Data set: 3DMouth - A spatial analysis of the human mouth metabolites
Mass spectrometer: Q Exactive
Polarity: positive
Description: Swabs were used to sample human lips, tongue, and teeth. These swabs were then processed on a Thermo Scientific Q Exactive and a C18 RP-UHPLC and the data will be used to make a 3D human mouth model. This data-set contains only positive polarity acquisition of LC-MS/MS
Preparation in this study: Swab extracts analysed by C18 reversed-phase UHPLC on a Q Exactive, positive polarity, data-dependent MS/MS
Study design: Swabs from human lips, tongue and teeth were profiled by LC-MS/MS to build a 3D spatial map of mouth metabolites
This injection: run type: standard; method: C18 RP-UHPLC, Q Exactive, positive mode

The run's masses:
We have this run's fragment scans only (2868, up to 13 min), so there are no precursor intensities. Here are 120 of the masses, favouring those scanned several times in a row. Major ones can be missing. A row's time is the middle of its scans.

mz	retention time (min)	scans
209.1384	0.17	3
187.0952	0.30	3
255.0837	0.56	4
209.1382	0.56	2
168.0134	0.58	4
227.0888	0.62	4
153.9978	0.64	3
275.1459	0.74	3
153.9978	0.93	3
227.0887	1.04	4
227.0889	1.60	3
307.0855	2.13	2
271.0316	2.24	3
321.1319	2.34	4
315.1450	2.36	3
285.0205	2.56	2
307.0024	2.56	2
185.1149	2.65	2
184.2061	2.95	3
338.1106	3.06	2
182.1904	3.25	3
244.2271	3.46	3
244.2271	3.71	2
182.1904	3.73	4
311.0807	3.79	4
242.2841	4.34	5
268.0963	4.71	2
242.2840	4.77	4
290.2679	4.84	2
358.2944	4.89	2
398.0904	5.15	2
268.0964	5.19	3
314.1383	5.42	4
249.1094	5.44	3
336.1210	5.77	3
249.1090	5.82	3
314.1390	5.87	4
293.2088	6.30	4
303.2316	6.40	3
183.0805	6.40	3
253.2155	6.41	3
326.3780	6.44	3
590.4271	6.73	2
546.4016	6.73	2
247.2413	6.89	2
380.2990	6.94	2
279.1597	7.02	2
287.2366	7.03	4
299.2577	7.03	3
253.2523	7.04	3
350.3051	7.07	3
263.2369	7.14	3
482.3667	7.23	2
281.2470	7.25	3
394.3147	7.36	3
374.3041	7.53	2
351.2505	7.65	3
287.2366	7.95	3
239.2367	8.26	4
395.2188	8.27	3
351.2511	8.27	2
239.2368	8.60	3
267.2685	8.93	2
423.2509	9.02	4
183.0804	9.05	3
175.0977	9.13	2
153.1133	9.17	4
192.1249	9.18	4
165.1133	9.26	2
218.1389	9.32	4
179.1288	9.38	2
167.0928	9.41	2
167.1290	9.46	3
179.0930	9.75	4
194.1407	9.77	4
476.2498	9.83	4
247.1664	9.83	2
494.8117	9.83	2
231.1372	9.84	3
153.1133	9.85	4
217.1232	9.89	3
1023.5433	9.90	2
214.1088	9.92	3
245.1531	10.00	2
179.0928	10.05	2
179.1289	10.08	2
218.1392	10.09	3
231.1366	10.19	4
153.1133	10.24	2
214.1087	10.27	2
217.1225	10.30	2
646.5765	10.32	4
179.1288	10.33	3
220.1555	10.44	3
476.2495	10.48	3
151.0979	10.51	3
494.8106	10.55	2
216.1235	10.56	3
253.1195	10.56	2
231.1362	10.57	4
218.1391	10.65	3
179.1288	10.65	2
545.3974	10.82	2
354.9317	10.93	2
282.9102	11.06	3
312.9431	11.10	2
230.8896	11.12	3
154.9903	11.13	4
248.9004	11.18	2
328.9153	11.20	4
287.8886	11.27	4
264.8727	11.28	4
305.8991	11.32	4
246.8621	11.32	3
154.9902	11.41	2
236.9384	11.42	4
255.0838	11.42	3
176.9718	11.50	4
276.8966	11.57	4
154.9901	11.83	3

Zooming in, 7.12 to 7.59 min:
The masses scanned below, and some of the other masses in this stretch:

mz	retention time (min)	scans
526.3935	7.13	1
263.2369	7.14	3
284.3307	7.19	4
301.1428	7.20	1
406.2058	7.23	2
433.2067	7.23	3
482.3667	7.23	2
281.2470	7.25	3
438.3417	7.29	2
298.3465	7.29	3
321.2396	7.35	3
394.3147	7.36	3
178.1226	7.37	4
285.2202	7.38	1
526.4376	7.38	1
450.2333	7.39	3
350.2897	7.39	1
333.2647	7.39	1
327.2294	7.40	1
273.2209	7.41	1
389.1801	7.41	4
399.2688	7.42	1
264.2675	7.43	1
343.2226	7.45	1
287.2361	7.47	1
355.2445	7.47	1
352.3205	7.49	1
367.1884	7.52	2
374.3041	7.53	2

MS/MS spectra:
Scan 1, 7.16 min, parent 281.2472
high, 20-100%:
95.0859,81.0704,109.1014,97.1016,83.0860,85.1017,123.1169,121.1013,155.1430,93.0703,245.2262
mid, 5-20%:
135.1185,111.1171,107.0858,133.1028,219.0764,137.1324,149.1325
Ion formula C18H33O2+; adduct and structure open. Estimated probability 1.00.
Annotated peaks:
  81.0704 = C6H9+
  83.0860 = C6H11+ (C12H22O2 lost)
  85.1017 = C6H13+ (C12H20O2 lost)
  93.0703 = C7H9+ (C11H24O2 lost)
  95.0859 = C7H11+ (C11H22O2 lost)
  97.1016 = C7H13+ (C11H20O2 lost)
  107.0858 = C8H11+ (C10H22O2 lost)
  109.1014 = C8H13+ (C10H20O2 lost)
  111.1171 = C8H15+ (C10H18O2 lost)
  121.1013 = C9H13+ (C9H20O2 lost)
  123.1169 = C9H15+ (C9H18O2 lost)
  133.1028 = C10H13+
  135.1185 = C10H15+ (C8H18O2 lost)
  137.1324 = C10H17+ (C8H16O2 lost)
  149.1325 = C11H17+ (C7H16O2 lost)
  155.1430 = C10H19O+ (C8H14O lost)
  245.2262 = C18H29+ (2 H2O lost)

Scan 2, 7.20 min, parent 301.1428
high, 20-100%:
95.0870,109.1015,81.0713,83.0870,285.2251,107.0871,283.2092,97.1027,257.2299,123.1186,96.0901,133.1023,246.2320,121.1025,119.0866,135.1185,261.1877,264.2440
Tentative formulas, best first: C18H21O4+ 0.60. If C18H21O4+: fragment formulas: 135.1185 C10H15+, 133.1023 C10H13+, 123.1186 C9H15+, 121.1025 C9H13+, 119.0866 C9H11+, 109.1015 C8H13+, 107.0871 C8H11+, 97.1027 C7H13+, 95.0870 C7H11+, 83.0870 C6H11+, 81.0713 C6H9+. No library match.

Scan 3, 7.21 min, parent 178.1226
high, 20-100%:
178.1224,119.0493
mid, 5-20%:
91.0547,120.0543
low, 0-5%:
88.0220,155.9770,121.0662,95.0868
Ion formula C11H16NO+; adduct and structure open. This scan alone may not settle the call. Estimated probability 0.97.
Annotated peaks:
  91.0547 = C7H7+ (C4H9NO lost)
  119.0493 = C8H7O+ (C3H9N lost)
  121.0662 = C8H9O+ (C3H7N lost)
  178.1224 = C11H16NO+ (precursor)

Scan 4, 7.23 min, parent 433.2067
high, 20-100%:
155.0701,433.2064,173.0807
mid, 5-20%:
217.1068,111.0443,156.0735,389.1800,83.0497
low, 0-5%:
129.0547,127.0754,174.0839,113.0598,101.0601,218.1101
[M+H]+ of C20H32O10; best candidate, uncertain: 1,4,7,14,17,20-hexaoxacyclohexacosane-8,13,21,26-tetrone, O=C1CCCCC(=O)OCCOCCOC(=O)CCCCC(=O)OCCOCCO1. Estimated probability 0.67. Likely class: Carboxylic acids and derivatives.
Structure candidates for C20H32O10 [M+H]+, most likely first:
  1,4,7,14,17,20-hexaoxacyclohexacosane-8,13,21,26-tetrone, O=C1CCCCC(=O)OCCOCCOC(=O)CCCCC(=O)OCCOCCO1 (67%)
  other (33%)
Annotated peaks:
  83.0497 = C5H7O+
  111.0443 = C6H7O2+
  127.0754 = C7H11O2+
  129.0547 = C6H9O3+
  155.0701 = C8H11O3+
  173.0807 = C8H13O4+
  217.1068 = C10H17O5+
  389.1800 = C18H29O9+ (C2H4O lost)
  433.2064 = C20H33O10+ (precursor)

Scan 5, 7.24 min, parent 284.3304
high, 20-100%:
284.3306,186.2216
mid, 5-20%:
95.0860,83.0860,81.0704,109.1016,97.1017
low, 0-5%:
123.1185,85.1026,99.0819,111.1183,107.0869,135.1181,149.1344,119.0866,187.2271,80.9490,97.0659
Tentative composition C19H42N+. This scan alone may not settle the call. Estimated probability 0.83.
Annotated peaks:
  83.0860 = C6H11+
  85.1026 = C6H13+ (C13H29N lost)
  97.1017 = C7H13+
  111.1183 = C8H15+
  186.2216 = C12H28N+ (C7H14 lost)
  284.3306 = C19H42N+ (precursor)

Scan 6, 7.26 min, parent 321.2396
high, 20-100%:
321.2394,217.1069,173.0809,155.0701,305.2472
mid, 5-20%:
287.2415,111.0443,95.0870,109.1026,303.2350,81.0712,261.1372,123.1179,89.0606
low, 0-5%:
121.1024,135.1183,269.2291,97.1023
Tentative composition C18H34NaO3+. This scan alone may not settle the call.

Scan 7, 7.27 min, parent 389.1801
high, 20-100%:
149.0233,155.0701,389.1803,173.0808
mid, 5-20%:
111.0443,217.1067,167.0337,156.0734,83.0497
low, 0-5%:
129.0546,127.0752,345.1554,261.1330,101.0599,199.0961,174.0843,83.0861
[M+H]+ of C18H28O9; best candidate, uncertain: 1,4,7,14,17-pentaoxacyclotricosane-8,13,18,23-tetrone, O=C1CCCCC(=O)OCCOC(=O)CCCCC(=O)OCCOCCO1. Estimated probability 0.65.
Structure candidates for C18H28O9 [M+H]+, most likely first:
  1,4,7,14,17-pentaoxacyclotricosane-8,13,18,23-tetrone, O=C1CCCCC(=O)OCCOC(=O)CCCCC(=O)OCCOCCO1 (65%)
  other (35%)
Annotated peaks:
  83.0497 = C5H7O+
  111.0443 = C6H7O2+
  127.0752 = C7H11O2+
  129.0546 = C6H9O3+
  149.0233 = C8H5O3+
  155.0701 = C8H11O3+
  167.0337 = C8H7O4+
  173.0808 = C8H13O4+
  217.1067 = C10H17O5+ (C8H12O4 lost)
  345.1554 = C16H25O8+ (C2H4O lost)
  389.1803 = C18H29O9+ (precursor)

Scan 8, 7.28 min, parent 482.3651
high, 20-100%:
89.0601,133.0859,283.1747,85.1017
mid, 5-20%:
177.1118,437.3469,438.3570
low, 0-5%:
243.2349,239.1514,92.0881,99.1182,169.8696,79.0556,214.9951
Ion C24H52NO8+, likely [M+NH4]+ of C24H48O8; structure open. Estimated probability 0.85.
Annotated peaks:
  85.1017 = C6H13+
  89.0601 = C4H9O2+
  133.0859 = C6H13O3+
  177.1118 = C8H17O4+
  243.2349 = C15H31O2+
  283.1747 = C12H27O7+ (C12H25NO lost)
  437.3469 = C23H49O7+ (CH3NO lost)

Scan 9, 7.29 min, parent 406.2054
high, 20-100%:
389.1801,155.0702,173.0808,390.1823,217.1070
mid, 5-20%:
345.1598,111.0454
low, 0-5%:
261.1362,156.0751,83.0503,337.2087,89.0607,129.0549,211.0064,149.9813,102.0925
Tentatively 1,4,7,14,17-pentaoxacyclotricosane-8,13,18,23-tetrone, O=C1CCCCC(=O)OCCOC(=O)CCCCC(=O)OCCOCCO1 or a related isomer (C18H28O9, [M+NH4]+). Estimated probability 0.53. Likely class: Carboxylic acids and derivatives.
Structure candidates for C18H28O9 [M+NH4]+, most likely first:
  1,4,7,14,17-pentaoxacyclotricosane-8,13,18,23-tetrone, O=C1CCCCC(=O)OCCOC(=O)CCCCC(=O)OCCOCCO1 (38%)
  other (62%)
Annotated peaks:
  83.0503 = C5H7O+
  111.0454 = C6H7O2+
  155.0702 = C8H11O3+
  173.0808 = C8H13O4+
  217.1070 = C10H17O5+ (C8H15NO4 lost)
  261.1362 = C12H21O6+ (C6H11NO3 lost)
  389.1801 = C18H29O9+ (NH3 lost)

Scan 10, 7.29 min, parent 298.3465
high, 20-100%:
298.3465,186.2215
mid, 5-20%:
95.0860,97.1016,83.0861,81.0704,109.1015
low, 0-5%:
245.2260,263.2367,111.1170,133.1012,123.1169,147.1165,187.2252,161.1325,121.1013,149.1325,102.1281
Ion formula C20H44N+; adduct and structure open. This scan alone may not settle the call.

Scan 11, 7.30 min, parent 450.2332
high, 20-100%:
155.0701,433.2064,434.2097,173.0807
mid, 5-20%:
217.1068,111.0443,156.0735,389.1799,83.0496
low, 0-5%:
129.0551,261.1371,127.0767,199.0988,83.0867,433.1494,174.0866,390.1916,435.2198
[M+NH4]+ of C20H32O10, probably 1,4,7,14,17,20-hexaoxacyclohexacosane-8,13,21,26-tetrone, O=C1CCCCC(=O)OCCOCCOC(=O)CCCCC(=O)OCCOCCO1. Estimated probability 0.74. Likely class: Carboxylic acids and derivatives.
Structure candidates for C20H32O10 [M+NH4]+, most likely first:
  1,4,7,14,17,20-hexaoxacyclohexacosane-8,13,21,26-tetrone, O=C1CCCCC(=O)OCCOCCOC(=O)CCCCC(=O)OCCOCCO1 (74%)
  other (26%)
Annotated peaks:
  83.0496 = C5H7O+
  111.0443 = C6H7O2+
  155.0701 = C8H11O3+
  173.0807 = C8H13O4+
  217.1068 = C10H17O5+
  389.1799 = C18H29O9+ (C2H7NO lost)
  433.2064 = C20H33O10+ (NH3 lost)

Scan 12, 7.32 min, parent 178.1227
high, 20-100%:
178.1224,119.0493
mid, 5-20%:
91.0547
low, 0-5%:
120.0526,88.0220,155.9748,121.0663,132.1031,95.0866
Ion formula C11H16NO+; adduct and structure open. This scan alone may not settle the call. Estimated probability 0.94.
Annotated peaks:
  91.0547 = C7H7+ (C4H9NO lost)
  119.0493 = C8H7O+ (C3H9N lost)
  121.0663 = C8H9O+ (C3H7N lost)
  178.1224 = C11H16NO+ (precursor)

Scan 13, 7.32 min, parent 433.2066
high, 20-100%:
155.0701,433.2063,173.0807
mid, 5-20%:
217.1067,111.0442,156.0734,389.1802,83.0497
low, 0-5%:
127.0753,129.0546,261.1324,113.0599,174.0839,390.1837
[M+H]+ of C20H32O10; best candidate, uncertain: 1,4,7,14,17,20-hexaoxacyclohexacosane-8,13,21,26-tetrone, O=C1CCCCC(=O)OCCOCCOC(=O)CCCCC(=O)OCCOCCO1. Estimated probability 0.67. Likely class: Carboxylic acids and derivatives.
Structure candidates for C20H32O10 [M+H]+, most likely first:
  1,4,7,14,17,20-hexaoxacyclohexacosane-8,13,21,26-tetrone, O=C1CCCCC(=O)OCCOCCOC(=O)CCCCC(=O)OCCOCCO1 (67%)
  other (33%)
Annotated peaks:
  83.0497 = C5H7O+
  111.0442 = C6H7O2+
  127.0753 = C7H11O2+
  129.0546 = C6H9O3+
  155.0701 = C8H11O3+
  173.0807 = C8H13O4+
  217.1067 = C10H17O5+
  389.1802 = C18H29O9+ (C2H4O lost)
  433.2063 = C20H33O10+ (precursor)

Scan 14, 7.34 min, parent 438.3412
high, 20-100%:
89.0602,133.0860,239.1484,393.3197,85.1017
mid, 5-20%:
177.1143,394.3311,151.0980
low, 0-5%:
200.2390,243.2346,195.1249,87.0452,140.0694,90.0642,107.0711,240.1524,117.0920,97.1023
Tentative composition C22H48NO7+. This spectrum alone may not be enough to confirm it. Estimated probability 0.62.
Annotated peaks:
  85.1017 = C6H13+
  87.0452 = C4H7O2+
  89.0602 = C4H9O2+
  133.0860 = C6H13O3+
  151.0980 = C6H15O4+
  177.1143 = C8H17O4+
  195.1249 = C8H19O5+
  200.2390 = C13H30N+
  239.1484 = C10H23O6+ (C12H25NO lost)
  243.2346 = C15H31O2+ (C7H17NO5 lost)
  393.3197 = C21H45O6+ (CH3NO lost)

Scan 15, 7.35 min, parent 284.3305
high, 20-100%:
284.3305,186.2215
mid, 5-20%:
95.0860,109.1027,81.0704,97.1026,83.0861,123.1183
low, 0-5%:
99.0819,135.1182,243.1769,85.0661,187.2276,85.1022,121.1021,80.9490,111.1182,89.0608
Tentative formulas, best first: C19H42N+ 0.71. If C19H42N+: assigned ions: 186.2215 C12H28N+, 111.1182 C8H15+, 97.1026 C7H13+, 85.1022 C6H13+, 83.0861 C6H11+. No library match.

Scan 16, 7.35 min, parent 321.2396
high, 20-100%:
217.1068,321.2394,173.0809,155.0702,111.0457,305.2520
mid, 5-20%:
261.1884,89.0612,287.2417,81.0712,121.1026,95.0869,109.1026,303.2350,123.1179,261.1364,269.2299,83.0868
Tentative composition C18H34NaO3+. This scan alone may not settle the call.

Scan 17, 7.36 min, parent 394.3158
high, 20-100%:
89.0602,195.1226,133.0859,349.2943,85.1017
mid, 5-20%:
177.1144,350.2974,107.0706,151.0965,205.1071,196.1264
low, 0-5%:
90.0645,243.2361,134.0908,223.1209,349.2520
Ion C20H44NO6+, likely [M+NH4]+ of C20H40O6; structure open. Estimated probability 0.92. Likely class: Carboxylic acids and derivatives.
Structure candidates for C20H40O6 [M+NH4]+, most likely first:
  CCCCCCCCCCCOCCOCCOCCOCCOC=O (in silico) (11%)
  CCCCCCCCC=COCCOCCOCCOCCOCCO (in silico) (3%)
  other (86%)
Annotated peaks:
  85.1017 = C6H13+
  89.0602 = C4H9O2+
  107.0706 = C4H11O3+
  133.0859 = C6H13O3+
  151.0965 = C6H15O4+
  177.1144 = C8H17O4+
  195.1226 = C8H19O5+ (C12H25NO lost)
  205.1071 = C9H17O5+
  349.2943 = C19H41O5+ (CH3NO lost)

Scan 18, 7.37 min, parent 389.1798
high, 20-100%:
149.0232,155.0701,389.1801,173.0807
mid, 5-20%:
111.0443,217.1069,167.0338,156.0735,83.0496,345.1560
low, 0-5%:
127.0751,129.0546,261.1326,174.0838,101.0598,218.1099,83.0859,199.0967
[M+H]+ of C18H28O9; best candidate, uncertain: 1,4,7,14,17-pentaoxacyclotricosane-8,13,18,23-tetrone, O=C1CCCCC(=O)OCCOC(=O)CCCCC(=O)OCCOCCO1. Estimated probability 0.65.
Structure candidates for C18H28O9 [M+H]+, most likely first:
  1,4,7,14,17-pentaoxacyclotricosane-8,13,18,23-tetrone, O=C1CCCCC(=O)OCCOC(=O)CCCCC(=O)OCCOCCO1 (65%)
  other (35%)
Annotated peaks:
  83.0496 = C5H7O+
  111.0443 = C6H7O2+
  127.0751 = C7H11O2+
  129.0546 = C6H9O3+
  149.0232 = C8H5O3+
  155.0701 = C8H11O3+
  167.0338 = C8H7O4+
  173.0807 = C8H13O4+
  217.1069 = C10H17O5+ (C8H12O4 lost)
  345.1560 = C16H25O8+ (C2H4O lost)
  389.1801 = C18H29O9+ (precursor)

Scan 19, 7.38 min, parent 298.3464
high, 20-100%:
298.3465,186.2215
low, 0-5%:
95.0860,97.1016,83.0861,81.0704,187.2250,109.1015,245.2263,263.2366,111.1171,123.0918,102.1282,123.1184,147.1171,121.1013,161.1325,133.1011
Ion formula C20H44N+; adduct and structure open. Estimated probability 0.95. Likely class: Organonitrogen compounds. This scan alone may not settle the call.
Annotated peaks:
  83.0861 = C6H11+
  97.1016 = C7H13+
  102.1282 = C6H16N+ (C14H28 lost)
  111.1171 = C8H15+
  186.2215 = C12H28N+ (C8H16 lost)
  298.3465 = C20H44N+ (precursor)

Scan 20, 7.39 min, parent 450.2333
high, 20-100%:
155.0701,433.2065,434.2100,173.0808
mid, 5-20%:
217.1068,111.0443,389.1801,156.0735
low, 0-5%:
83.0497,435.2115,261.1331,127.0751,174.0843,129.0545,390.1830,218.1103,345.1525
[M+NH4]+ of C20H32O10, probably 1,4,7,14,17,20-hexaoxacyclohexacosane-8,13,21,26-tetrone, O=C1CCCCC(=O)OCCOCCOC(=O)CCCCC(=O)OCCOCCO1. Estimated probability 0.74. Likely class: Carboxylic acids and derivatives.
Structure candidates for C20H32O10 [M+NH4]+, most likely first:
  1,4,7,14,17,20-hexaoxacyclohexacosane-8,13,21,26-tetrone, O=C1CCCCC(=O)OCCOCCOC(=O)CCCCC(=O)OCCOCCO1 (74%)
  other (26%)
Annotated peaks:
  111.0443 = C6H7O2+
  155.0701 = C8H11O3+
  173.0808 = C8H13O4+
  217.1068 = C10H17O5+
  389.1801 = C18H29O9+ (C2H7NO lost)
  433.2065 = C20H33O10+ (NH3 lost)

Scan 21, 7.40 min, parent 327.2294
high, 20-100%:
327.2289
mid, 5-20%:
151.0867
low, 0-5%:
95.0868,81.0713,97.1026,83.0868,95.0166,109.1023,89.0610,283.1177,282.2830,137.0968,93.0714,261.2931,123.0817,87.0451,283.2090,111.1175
Tentative composition C20H32NaO2+. This scan alone may not settle the call. Estimated probability 0.73.
Annotated peaks:
  81.0713 = C6H9+
  83.0868 = C6H11+
  87.0451 = C4H7O2+
  93.0714 = C7H9+
  95.0868 = C7H11+
  97.1026 = C7H13+
  109.1023 = C8H13+
  111.1175 = C8H15+
  123.0817 = C8H11O+
  137.0968 = C9H13O+ (C11H19NaO lost)
  327.2289 = C20H32NaO2+ (precursor)

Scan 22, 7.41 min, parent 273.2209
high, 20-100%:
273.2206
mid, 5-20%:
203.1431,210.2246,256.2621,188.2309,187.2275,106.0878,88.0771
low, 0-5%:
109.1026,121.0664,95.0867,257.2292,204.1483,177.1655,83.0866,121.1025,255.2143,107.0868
Ion formula C19H29O+; adduct and structure open.

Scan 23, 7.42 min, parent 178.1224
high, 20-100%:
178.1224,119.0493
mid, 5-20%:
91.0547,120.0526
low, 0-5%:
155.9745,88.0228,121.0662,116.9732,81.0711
Ion formula C11H16NO+; adduct and structure open. This scan alone may not settle the call. Estimated probability 0.94.
Annotated peaks:
  91.0547 = C7H7+ (C4H9NO lost)
  119.0493 = C8H7O+ (C3H9N lost)
  178.1224 = C11H16NO+ (precursor)

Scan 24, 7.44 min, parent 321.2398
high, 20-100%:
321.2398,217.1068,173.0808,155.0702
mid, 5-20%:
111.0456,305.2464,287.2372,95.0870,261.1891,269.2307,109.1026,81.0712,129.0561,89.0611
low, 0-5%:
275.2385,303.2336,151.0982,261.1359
Tentative composition C18H34NaO3+. This scan alone may not settle the call.

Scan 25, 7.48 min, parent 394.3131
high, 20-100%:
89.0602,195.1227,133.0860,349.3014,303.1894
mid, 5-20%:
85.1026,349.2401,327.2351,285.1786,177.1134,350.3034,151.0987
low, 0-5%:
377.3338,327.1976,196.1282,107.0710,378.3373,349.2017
Ion C20H44NO6+, likely [M+NH4]+ of C20H40O6; structure open. Estimated probability 0.89. Likely class: Carboxylic acids and derivatives.
Structure candidates for C20H40O6 [M+NH4]+, most likely first:
  CCCCCCCCCCCOCCOCCOCCOCCOC=O (in silico) (11%)
  CCCCCCCCC=COCCOCCOCCOCCOCCO (in silico) (3%)
  other (86%)
Annotated peaks:
  85.1026 = C6H13+
  89.0602 = C4H9O2+
  107.0710 = C4H11O3+
  133.0860 = C6H13O3+
  177.1134 = C8H17O4+
  195.1227 = C8H19O5+ (C12H25NO lost)

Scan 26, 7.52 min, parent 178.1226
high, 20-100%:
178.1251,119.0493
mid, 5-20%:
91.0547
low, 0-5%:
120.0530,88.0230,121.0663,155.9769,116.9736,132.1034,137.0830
Ion formula C11H16NO+; adduct and structure open. This scan alone may not settle the call. Estimated probability 0.94.
Annotated peaks:
  91.0547 = C7H7+ (C4H9NO lost)
  119.0493 = C8H7O+ (C3H9N lost)
  121.0663 = C8H9O+ (C3H7N lost)
  178.1251 = C11H16NO+ (precursor)

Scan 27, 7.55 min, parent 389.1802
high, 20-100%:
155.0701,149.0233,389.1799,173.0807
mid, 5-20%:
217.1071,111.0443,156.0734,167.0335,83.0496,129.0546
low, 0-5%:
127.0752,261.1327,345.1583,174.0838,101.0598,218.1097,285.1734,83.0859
[M+H]+ of C18H28O9; best candidate, uncertain: 1,4,7,14,17-pentaoxacyclotricosane-8,13,18,23-tetrone, O=C1CCCCC(=O)OCCOC(=O)CCCCC(=O)OCCOCCO1. Estimated probability 0.65.
Structure candidates for C18H28O9 [M+H]+, most likely first:
  1,4,7,14,17-pentaoxacyclotricosane-8,13,18,23-tetrone, O=C1CCCCC(=O)OCCOC(=O)CCCCC(=O)OCCOCCO1 (65%)
  other (35%)
Annotated peaks:
  83.0496 = C5H7O+
  111.0443 = C6H7O2+
  127.0752 = C7H11O2+
  129.0546 = C6H9O3+
  149.0233 = C8H5O3+
  155.0701 = C8H11O3+
  167.0335 = C8H7O4+
  173.0807 = C8H13O4+
  217.1071 = C10H17O5+ (C8H12O4 lost)
  261.1327 = C12H21O6+ (C6H8O3 lost)
  345.1583 = C16H25O8+ (C2H4O lost)
  389.1799 = C18H29O9+ (precursor)

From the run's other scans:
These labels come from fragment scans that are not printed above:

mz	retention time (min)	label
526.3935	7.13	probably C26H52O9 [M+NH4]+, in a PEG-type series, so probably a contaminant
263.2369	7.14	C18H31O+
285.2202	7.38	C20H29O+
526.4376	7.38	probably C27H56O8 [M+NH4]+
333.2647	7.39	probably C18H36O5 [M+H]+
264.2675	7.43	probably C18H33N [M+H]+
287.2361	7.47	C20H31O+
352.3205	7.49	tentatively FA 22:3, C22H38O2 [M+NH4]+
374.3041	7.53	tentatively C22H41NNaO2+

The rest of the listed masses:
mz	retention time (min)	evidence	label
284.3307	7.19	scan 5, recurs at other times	tentatively C19H42N+ (perhaps background, or a peak's tail)
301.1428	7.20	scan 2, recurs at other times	unlabelled (perhaps background, or a peak's tail)
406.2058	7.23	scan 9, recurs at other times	tentatively 1,4,7,14,17-pentaoxacyclotricosane-8,13,18,23-tetrone or an isomer, C18H28O9 [M+NH4]+, usually a lab contaminant (perhaps background, or a peak's tail)
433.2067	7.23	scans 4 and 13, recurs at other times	tentatively 1,4,7,14,17,20-hexaoxacyclohexacosane-8,13,21,26-tetrone, C20H32O10 [M+H]+, usually a lab contaminant (perhaps background, or a peak's tail)
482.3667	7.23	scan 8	probably C24H48O8 [M+NH4]+, in a PEG-type series, so probably a contaminant
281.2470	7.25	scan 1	C18H33O2+
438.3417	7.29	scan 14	tentatively C22H48NO7+, in a PEG-type series, so probably a contaminant
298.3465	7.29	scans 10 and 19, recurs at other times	probably C20H44N+ (perhaps background, or a peak's tail)
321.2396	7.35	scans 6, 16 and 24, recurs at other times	tentatively C18H34NaO3+ (perhaps background, or a peak's tail)
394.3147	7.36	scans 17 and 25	probably C20H40O6 [M+NH4]+, in a PEG-type series, so probably a contaminant
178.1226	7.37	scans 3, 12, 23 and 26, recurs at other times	probably C11H16NO+ (perhaps background, or a peak's tail)
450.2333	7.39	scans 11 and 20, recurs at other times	likely 1,4,7,14,17,20-hexaoxacyclohexacosane-8,13,21,26-tetrone, C20H32O10 [M+NH4]+, usually a lab contaminant (perhaps background, or a peak's tail)
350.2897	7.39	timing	probably [M+NH4]+ of the molecule that gives 333.2647 (C18H36O5)
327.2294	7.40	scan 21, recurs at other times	tentatively C20H32NaO2+ (perhaps background, or a peak's tail)
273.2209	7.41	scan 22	probably C19H29O+
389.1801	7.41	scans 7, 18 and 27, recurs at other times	tentatively 1,4,7,14,17-pentaoxacyclotricosane-8,13,18,23-tetrone, C18H28O9 [M+H]+, usually a lab contaminant (perhaps background, or a peak's tail)
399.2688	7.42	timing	probably [M+Na]+ of the molecule that gives 394.3147 (C20H40O6), in a PEG-type series, so probably a contaminant
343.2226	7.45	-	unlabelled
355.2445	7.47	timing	probably [M+Na]+ of the molecule that gives 333.2647 (C18H36O5)
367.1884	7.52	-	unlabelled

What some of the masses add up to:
- At 7.36 min, 2 masses probably come from one molecule, C20H40O6, in a PEG-type series, so probably a contaminant: 394.3147 [M+NH4]+ and 399.2688 [M+Na]+.
- At 7.39 min, 3 masses probably come from one molecule, C18H36O5: 333.2647 [M+H]+, 355.2445 [M+Na]+ and 350.2897 [M+NH4]+.